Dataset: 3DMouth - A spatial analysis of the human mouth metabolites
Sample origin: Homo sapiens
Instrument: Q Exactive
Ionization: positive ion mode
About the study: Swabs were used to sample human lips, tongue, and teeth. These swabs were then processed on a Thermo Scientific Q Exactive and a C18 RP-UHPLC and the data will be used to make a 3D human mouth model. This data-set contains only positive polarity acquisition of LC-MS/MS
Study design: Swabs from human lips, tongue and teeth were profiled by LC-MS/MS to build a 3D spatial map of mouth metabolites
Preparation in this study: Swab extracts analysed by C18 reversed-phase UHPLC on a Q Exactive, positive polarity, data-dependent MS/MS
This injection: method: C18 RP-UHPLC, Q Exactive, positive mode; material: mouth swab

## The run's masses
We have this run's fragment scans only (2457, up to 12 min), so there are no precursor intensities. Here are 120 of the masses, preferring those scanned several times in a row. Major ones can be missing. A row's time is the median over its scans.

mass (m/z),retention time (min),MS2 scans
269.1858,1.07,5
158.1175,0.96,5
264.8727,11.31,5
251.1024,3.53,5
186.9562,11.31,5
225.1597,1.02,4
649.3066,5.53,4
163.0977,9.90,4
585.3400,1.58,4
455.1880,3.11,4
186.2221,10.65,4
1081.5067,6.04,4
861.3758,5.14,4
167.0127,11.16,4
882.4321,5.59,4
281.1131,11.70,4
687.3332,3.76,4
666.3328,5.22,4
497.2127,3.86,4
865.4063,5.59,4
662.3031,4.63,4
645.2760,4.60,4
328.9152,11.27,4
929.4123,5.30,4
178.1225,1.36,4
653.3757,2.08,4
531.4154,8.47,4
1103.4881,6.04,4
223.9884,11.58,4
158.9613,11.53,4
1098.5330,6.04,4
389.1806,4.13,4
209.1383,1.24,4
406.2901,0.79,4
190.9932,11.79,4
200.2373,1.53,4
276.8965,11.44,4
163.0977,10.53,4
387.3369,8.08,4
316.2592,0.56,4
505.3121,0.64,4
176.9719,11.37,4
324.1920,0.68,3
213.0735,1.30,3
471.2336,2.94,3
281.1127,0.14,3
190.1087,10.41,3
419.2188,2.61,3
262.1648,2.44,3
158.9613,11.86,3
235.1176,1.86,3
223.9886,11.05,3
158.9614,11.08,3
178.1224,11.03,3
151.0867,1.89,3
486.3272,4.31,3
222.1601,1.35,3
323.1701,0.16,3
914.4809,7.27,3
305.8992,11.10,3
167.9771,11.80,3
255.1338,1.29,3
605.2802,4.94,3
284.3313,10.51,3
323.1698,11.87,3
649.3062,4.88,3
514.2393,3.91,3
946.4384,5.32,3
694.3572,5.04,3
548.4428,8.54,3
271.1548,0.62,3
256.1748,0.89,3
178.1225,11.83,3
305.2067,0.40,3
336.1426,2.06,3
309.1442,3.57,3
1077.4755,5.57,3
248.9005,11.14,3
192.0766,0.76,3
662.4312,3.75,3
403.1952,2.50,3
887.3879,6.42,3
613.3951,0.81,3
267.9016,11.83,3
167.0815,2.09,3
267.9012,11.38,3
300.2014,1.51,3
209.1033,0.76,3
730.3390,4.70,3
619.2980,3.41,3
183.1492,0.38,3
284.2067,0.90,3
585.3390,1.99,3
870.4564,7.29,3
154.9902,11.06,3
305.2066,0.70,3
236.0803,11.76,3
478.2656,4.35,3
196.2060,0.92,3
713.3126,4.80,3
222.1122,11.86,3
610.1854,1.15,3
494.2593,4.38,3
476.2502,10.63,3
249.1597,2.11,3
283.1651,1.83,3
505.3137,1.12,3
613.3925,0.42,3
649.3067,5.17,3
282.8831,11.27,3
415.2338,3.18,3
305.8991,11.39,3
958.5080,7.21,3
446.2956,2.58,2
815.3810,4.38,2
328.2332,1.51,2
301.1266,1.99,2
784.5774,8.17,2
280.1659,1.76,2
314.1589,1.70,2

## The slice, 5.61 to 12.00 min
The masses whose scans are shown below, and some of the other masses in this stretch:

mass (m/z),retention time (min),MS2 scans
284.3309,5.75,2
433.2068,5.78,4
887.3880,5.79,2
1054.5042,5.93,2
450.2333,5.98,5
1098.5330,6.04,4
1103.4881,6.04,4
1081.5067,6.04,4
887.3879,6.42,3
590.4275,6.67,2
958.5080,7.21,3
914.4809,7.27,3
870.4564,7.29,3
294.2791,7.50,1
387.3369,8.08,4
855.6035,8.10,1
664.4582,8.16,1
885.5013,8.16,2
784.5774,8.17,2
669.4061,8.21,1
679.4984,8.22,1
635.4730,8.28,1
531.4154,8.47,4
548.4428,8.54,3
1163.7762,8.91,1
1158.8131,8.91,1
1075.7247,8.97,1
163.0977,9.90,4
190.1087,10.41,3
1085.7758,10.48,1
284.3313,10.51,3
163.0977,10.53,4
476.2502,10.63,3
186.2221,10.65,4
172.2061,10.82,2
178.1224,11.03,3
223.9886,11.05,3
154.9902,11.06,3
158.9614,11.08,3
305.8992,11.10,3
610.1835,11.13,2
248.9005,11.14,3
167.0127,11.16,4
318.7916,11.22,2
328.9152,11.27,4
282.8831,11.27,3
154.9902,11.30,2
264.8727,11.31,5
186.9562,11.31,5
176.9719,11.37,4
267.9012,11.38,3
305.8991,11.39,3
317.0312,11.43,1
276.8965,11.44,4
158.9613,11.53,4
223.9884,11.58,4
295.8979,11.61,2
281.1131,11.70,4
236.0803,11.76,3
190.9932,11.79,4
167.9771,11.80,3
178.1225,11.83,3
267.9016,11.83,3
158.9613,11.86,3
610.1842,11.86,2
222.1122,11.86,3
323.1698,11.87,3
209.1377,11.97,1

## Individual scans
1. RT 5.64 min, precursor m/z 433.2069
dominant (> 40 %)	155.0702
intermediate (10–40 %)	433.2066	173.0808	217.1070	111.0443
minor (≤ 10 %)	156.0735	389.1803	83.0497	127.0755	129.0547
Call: Tentatively 1,4,7,14,17,20-hexaoxacyclohexacosane-8,13,21,26-tetrone, O=C1CCCCC(=O)OCCOCCOC(=O)CCCCC(=O)OCCOCCO1 (C20H32O10, [M+H]+). Estimated probability 0.67. Likely class: Carboxylic acids and derivatives.
Peak assignments: 83.0497 = C5H7O+; 111.0443 = C6H7O2+; 127.0755 = C7H11O2+; 129.0547 = C6H9O3+; 173.0808 = C8H13O4+; 217.1070 = C10H17O5+; 389.1803 = C18H29O9+ loss of C2H4O; 433.2066 = C20H33O10+ (precursor)
Chance of each structure for C20H32O10 [M+H]+: 1,4,7,14,17,20-hexaoxacyclohexacosane-8,13,21,26-tetrone, O=C1CCCCC(=O)OCCOCCOC(=O)CCCCC(=O)OCCOCCO1 (0.67); something else (0.33)

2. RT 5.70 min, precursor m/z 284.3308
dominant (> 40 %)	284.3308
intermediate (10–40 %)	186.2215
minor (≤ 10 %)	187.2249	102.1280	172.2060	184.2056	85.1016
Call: Best ion formula, uncertain: C19H42N+. Estimated probability 0.77.
Peak assignments: 102.1280 = C6H16N+; 186.2215 = C12H28N+ loss of C7H14; 284.3308 = C19H42N+ (precursor)

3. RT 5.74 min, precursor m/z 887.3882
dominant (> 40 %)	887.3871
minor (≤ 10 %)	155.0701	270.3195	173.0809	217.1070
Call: Ion C40H64NaO20+, likely [M+Na]+ of C40H64O20; structure open. This ion alone may not settle the call. Estimated probability 0.85.
Peak assignments: 173.0809 = C8H13O4+; 887.3871 = C40H64NaO20+ (precursor)

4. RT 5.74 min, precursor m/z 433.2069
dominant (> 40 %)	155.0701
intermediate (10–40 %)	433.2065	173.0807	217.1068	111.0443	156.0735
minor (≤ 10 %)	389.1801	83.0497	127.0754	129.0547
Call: Tentatively 1,4,7,14,17,20-hexaoxacyclohexacosane-8,13,21,26-tetrone, O=C1CCCCC(=O)OCCOCCOC(=O)CCCCC(=O)OCCOCCO1 (C20H32O10, [M+H]+). Estimated probability 0.67. Likely class: Carboxylic acids and derivatives.
Peak assignments: 83.0497 = C5H7O+; 111.0443 = C6H7O2+; 127.0754 = C7H11O2+; 129.0547 = C6H9O3+; 173.0807 = C8H13O4+; 217.1068 = C10H17O5+; 389.1801 = C18H29O9+ loss of C2H4O; 433.2065 = C20H33O10+ (precursor)
Chance of each structure for C20H32O10 [M+H]+: 1,4,7,14,17,20-hexaoxacyclohexacosane-8,13,21,26-tetrone, O=C1CCCCC(=O)OCCOCCOC(=O)CCCCC(=O)OCCOCCO1 (0.67); something else (0.33)

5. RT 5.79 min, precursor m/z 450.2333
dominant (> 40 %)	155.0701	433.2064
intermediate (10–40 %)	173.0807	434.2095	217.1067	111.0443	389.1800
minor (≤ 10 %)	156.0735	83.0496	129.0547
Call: Likely 1,4,7,14,17,20-hexaoxacyclohexacosane-8,13,21,26-tetrone, O=C1CCCCC(=O)OCCOCCOC(=O)CCCCC(=O)OCCOCCO1 (C20H32O10, [M+NH4]+). Estimated probability 0.74. Likely class: Carboxylic acids and derivatives.
Peak assignments: 83.0496 = C5H7O+; 111.0443 = C6H7O2+; 129.0547 = C6H9O3+; 173.0807 = C8H13O4+; 217.1067 = C10H17O5+; 389.1800 = C18H29O9+ loss of C2H7NO; 433.2064 = C20H33O10+ loss of NH3
Chance of each structure for C20H32O10 [M+NH4]+: 1,4,7,14,17,20-hexaoxacyclohexacosane-8,13,21,26-tetrone, O=C1CCCCC(=O)OCCOCCOC(=O)CCCCC(=O)OCCOCCO1 (0.74); something else (0.26)

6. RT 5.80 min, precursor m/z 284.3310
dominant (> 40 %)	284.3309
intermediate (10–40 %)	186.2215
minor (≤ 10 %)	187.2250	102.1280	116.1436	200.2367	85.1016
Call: Best ion formula, uncertain: C19H42N+. Estimated probability 0.77.
Peak assignments: 102.1280 = C6H16N+; 186.2215 = C12H28N+ loss of C7H14; 284.3309 = C19H42N+ (precursor)

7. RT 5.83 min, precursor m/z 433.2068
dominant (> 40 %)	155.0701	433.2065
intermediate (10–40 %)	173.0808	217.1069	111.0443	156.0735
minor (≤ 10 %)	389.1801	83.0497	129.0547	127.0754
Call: Tentatively 1,4,7,14,17,20-hexaoxacyclohexacosane-8,13,21,26-tetrone, O=C1CCCCC(=O)OCCOCCOC(=O)CCCCC(=O)OCCOCCO1 (C20H32O10, [M+H]+). Estimated probability 0.67.
Peak assignments: 83.0497 = C5H7O+; 111.0443 = C6H7O2+; 127.0754 = C7H11O2+; 129.0547 = C6H9O3+; 173.0808 = C8H13O4+; 217.1069 = C10H17O5+; 389.1801 = C18H29O9+ loss of C2H4O; 433.2065 = C20H33O10+ (precursor)
Chance of each structure for C20H32O10 [M+H]+: 1,4,7,14,17,20-hexaoxacyclohexacosane-8,13,21,26-tetrone, O=C1CCCCC(=O)OCCOCCOC(=O)CCCCC(=O)OCCOCCO1 (0.67); something else (0.33)

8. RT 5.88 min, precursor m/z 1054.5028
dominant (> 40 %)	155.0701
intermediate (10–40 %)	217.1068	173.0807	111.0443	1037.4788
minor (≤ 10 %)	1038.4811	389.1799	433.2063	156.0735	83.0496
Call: Best ion formula, uncertain: C48H80NO24+. Estimated probability 0.69.
Peak assignments: 83.0496 = C5H7O+; 111.0443 = C6H7O2+; 173.0807 = C8H13O4+; 217.1068 = C10H17O5+; 389.1799 = C18H29O9+; 433.2063 = C20H33O10+; 1037.4788 = C48H77O24+ loss of NH3; 1038.4811 = C47H76NO24+ loss of CH4

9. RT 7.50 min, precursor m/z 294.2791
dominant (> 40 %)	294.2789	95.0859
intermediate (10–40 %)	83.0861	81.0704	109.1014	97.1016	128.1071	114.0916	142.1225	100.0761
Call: Probably FA 18:2 amide of methylamine, C19H35NO, as [M+H]+. Estimated probability 0.70.
Peak assignments: 81.0704 = C6H9+; 83.0861 = C6H11+; 95.0859 = C7H11+; 97.1016 = C7H13+; 100.0761 = C5H10NO+; 109.1014 = C8H13+; 114.0916 = C6H12NO+; 128.1071 = C7H14NO+; 142.1225 = C8H16NO+; 294.2789 = C19H36NO+ (precursor)

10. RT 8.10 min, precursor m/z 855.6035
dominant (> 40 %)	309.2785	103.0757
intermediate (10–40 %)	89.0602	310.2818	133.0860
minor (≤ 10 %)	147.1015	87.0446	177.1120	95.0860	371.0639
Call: Best ion formula, uncertain: C44H87O15+. Estimated probability 0.61.
Peak assignments: 87.0446 = C4H7O2+; 89.0602 = C4H9O2+; 103.0757 = C5H11O2+; 133.0860 = C6H13O3+; 147.1015 = C7H15O3+; 309.2785 = C20H37O2+
Chance of each structure for C44H86O15 [M+H]+: CCCCCCCCC=CCCCCCCCC(=O)OCCOCCOCCOCCOCCOCCOCCOCCOCCOCCOCCOCCOCCO (in silico) (0.19); something else (0.81)

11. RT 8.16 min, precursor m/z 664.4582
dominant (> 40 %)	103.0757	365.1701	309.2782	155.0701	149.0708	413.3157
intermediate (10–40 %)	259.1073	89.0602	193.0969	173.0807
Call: Small ions: 89.0602 C4H9O2+.

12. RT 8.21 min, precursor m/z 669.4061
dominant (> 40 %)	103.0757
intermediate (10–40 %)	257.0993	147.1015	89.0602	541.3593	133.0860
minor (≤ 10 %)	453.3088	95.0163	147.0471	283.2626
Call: Small ions: 89.0602 C4H9O2+.

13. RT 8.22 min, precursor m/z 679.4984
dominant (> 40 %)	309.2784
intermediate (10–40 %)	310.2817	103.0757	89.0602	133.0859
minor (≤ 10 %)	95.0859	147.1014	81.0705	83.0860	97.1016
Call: Tentatively CCCCCCCCC=CCCCCCCCC(=O)OCCOCCOCCOCCOCCOCCOCCOCCOCCO or a related isomer (C36H70O11, [M+H]+). Estimated probability 0.50.
Peak assignments: 89.0602 = C4H9O2+; 103.0757 = C5H11O2+; 133.0859 = C6H13O3+; 309.2784 = C20H37O2+
Chance of each structure for C36H70O11 [M+H]+: CCCCCCCCC=CCCCCCCCC(=O)OCCOCCOCCOCCOCCOCCOCCOCCOCCO (0.20); something else (0.80)

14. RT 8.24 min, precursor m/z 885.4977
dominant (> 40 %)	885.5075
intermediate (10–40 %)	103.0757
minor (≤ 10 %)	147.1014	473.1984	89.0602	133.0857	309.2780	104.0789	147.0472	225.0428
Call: Small ions: 89.0602 C4H9O2+.

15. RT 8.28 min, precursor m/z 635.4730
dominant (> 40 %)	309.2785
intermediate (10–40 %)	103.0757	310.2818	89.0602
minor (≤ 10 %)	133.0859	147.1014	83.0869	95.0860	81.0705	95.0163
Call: Tentatively CCCCCCCCC=CCCCCCCCC(=O)OCCOCCOCCOCCOCCOCCOCCOCCO or a related isomer (C34H66O10, [M+H]+). Estimated probability 0.63. Likely class: Fatty Acyls.
Peak assignments: 83.0869 = C6H11+; 103.0757 = C5H11O2+; 147.1014 = C7H15O3+; 309.2785 = C20H37O2+

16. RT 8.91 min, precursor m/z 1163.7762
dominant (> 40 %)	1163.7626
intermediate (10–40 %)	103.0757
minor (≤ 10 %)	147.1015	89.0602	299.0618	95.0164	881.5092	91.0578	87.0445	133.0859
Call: Small ions: 89.0602 C4H9O2+, 87.0445 C4H7O2+.

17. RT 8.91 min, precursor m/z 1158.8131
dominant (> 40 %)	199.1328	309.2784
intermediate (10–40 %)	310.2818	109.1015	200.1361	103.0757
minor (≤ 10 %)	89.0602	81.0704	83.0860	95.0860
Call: Small ions: 109.1015 C8H13+, 89.0602 C4H9O2+, 81.0704 C6H9+.

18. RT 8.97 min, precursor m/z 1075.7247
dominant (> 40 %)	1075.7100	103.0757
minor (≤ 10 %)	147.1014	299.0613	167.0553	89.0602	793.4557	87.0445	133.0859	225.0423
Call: Small ions: 89.0602 C4H9O2+, 87.0445 C4H7O2+.

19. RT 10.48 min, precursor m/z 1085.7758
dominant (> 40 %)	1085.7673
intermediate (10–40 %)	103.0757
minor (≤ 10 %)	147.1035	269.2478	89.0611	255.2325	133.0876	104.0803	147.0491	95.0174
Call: Small ions: 89.0611 C4H9O2+.

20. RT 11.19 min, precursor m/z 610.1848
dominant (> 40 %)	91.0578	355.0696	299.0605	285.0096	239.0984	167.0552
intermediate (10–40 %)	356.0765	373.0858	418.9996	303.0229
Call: Likely siloxane background ion. Estimated probability 0.95.

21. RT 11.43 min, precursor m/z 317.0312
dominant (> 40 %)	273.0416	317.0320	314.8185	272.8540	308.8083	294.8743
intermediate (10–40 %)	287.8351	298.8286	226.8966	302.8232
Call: Likely inorganic or metal-containing ion. Estimated probability 0.80.

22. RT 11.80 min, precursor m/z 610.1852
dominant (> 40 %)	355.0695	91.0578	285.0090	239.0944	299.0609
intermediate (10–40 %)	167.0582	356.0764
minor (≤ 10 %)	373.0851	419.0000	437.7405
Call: Likely siloxane background ion. Estimated probability 0.95.

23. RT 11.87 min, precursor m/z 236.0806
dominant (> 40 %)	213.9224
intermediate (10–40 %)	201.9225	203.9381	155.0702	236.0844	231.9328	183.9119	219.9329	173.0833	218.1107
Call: Unknown.

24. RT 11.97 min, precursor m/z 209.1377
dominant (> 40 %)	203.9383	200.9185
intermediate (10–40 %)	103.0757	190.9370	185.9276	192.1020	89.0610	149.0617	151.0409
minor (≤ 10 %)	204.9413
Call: Ion formula C9H21O5+; adduct and structure open. Much of the strong signal is not assigned to this ion.

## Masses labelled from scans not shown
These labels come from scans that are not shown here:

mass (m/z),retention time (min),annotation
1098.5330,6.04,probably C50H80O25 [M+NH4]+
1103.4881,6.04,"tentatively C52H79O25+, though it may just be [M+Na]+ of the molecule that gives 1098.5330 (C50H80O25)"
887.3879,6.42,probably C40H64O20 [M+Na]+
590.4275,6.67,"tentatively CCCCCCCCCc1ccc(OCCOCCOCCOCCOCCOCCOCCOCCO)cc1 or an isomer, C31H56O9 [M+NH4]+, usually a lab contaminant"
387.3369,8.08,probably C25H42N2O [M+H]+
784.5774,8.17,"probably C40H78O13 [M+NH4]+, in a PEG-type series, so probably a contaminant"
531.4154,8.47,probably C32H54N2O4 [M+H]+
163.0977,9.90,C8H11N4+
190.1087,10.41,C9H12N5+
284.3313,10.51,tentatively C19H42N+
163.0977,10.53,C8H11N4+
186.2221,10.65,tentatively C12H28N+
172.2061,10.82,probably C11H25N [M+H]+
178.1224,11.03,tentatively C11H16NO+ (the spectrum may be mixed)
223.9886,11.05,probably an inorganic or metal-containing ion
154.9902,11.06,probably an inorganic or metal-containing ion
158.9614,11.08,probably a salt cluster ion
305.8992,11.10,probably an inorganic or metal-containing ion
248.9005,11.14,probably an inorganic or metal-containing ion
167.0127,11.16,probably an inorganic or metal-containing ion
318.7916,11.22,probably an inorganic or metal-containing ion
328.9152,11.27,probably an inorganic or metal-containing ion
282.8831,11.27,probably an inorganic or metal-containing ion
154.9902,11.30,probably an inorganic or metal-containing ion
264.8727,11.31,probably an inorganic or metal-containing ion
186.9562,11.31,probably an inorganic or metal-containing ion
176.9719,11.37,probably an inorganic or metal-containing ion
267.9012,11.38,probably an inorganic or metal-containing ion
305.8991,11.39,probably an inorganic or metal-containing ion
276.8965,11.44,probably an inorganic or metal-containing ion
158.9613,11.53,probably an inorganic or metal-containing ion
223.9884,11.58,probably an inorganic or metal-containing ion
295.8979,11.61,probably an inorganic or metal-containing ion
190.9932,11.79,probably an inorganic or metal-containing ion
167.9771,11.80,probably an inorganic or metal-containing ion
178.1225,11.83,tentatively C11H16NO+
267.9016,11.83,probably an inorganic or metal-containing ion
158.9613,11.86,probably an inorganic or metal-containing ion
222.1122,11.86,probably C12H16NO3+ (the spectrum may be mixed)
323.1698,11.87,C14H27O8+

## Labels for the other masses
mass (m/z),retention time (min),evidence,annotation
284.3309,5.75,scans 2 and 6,tentatively C19H42N+
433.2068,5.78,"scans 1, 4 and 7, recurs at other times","tentatively 1,4,7,14,17,20-hexaoxacyclohexacosane-8,13,21,26-tetrone, C20H32O10 [M+H]+, usually a lab contaminant (perhaps background, or a peak's tail)"
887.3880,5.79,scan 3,probably C40H64O20 [M+Na]+
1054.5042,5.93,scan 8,tentatively C48H80NO24+
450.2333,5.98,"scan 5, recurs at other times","likely 1,4,7,14,17,20-hexaoxacyclohexacosane-8,13,21,26-tetrone, C20H32O10 [M+NH4]+, usually a lab contaminant (perhaps background, or a peak's tail)"
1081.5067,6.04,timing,probably [M+H]+ of the molecule that gives 1098.5330 (C50H80O25)
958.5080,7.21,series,"probably an ethoxylated polymer, one of a series with steps of C2H4O"
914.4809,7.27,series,"probably an ethoxylated polymer, one of a series with steps of C2H4O"
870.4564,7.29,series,"probably an ethoxylated polymer, one of a series with steps of C2H4O"
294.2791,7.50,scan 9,"likely FA 18:2 amide of methylamine, C19H35NO [M+H]+"
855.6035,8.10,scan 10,tentatively C44H87O15+
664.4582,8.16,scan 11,no label
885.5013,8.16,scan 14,no label
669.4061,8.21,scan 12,no label
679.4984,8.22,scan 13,"tentatively CCCCCCCCC=CCCCCCCCC(=O)OCCOCCOCCOCCOCCOCCOCCOCCOCCO or an isomer, C36H70O11 [M+H]+, usually a lab contaminant"
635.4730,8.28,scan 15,"tentatively CCCCCCCCC=CCCCCCCCC(=O)OCCOCCOCCOCCOCCOCCOCCOCCO or an isomer, C34H66O10 [M+H]+, usually a lab contaminant"
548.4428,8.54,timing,probably [M+NH4]+ of the molecule that gives 531.4154 (C32H54N2O4)
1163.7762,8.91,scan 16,no label
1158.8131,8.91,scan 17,no label
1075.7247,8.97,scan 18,no label
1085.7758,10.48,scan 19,no label
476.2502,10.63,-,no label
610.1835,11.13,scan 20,probably a siloxane background ion
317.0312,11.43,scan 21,probably an inorganic or metal-containing ion
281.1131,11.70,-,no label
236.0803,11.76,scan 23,no label
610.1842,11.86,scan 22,probably a siloxane background ion
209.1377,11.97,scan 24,probably C9H21O5+ (the spectrum may be mixed)

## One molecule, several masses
- At 6.04 min, 2 masses probably come from one molecule, C50H80O25: 1098.5330 [M+NH4]+ and 1081.5067 [M+H]+.
- At 8.47 min, 2 masses probably come from one molecule, C32H54N2O4: 531.4154 [M+H]+ and 548.4428 [M+NH4]+.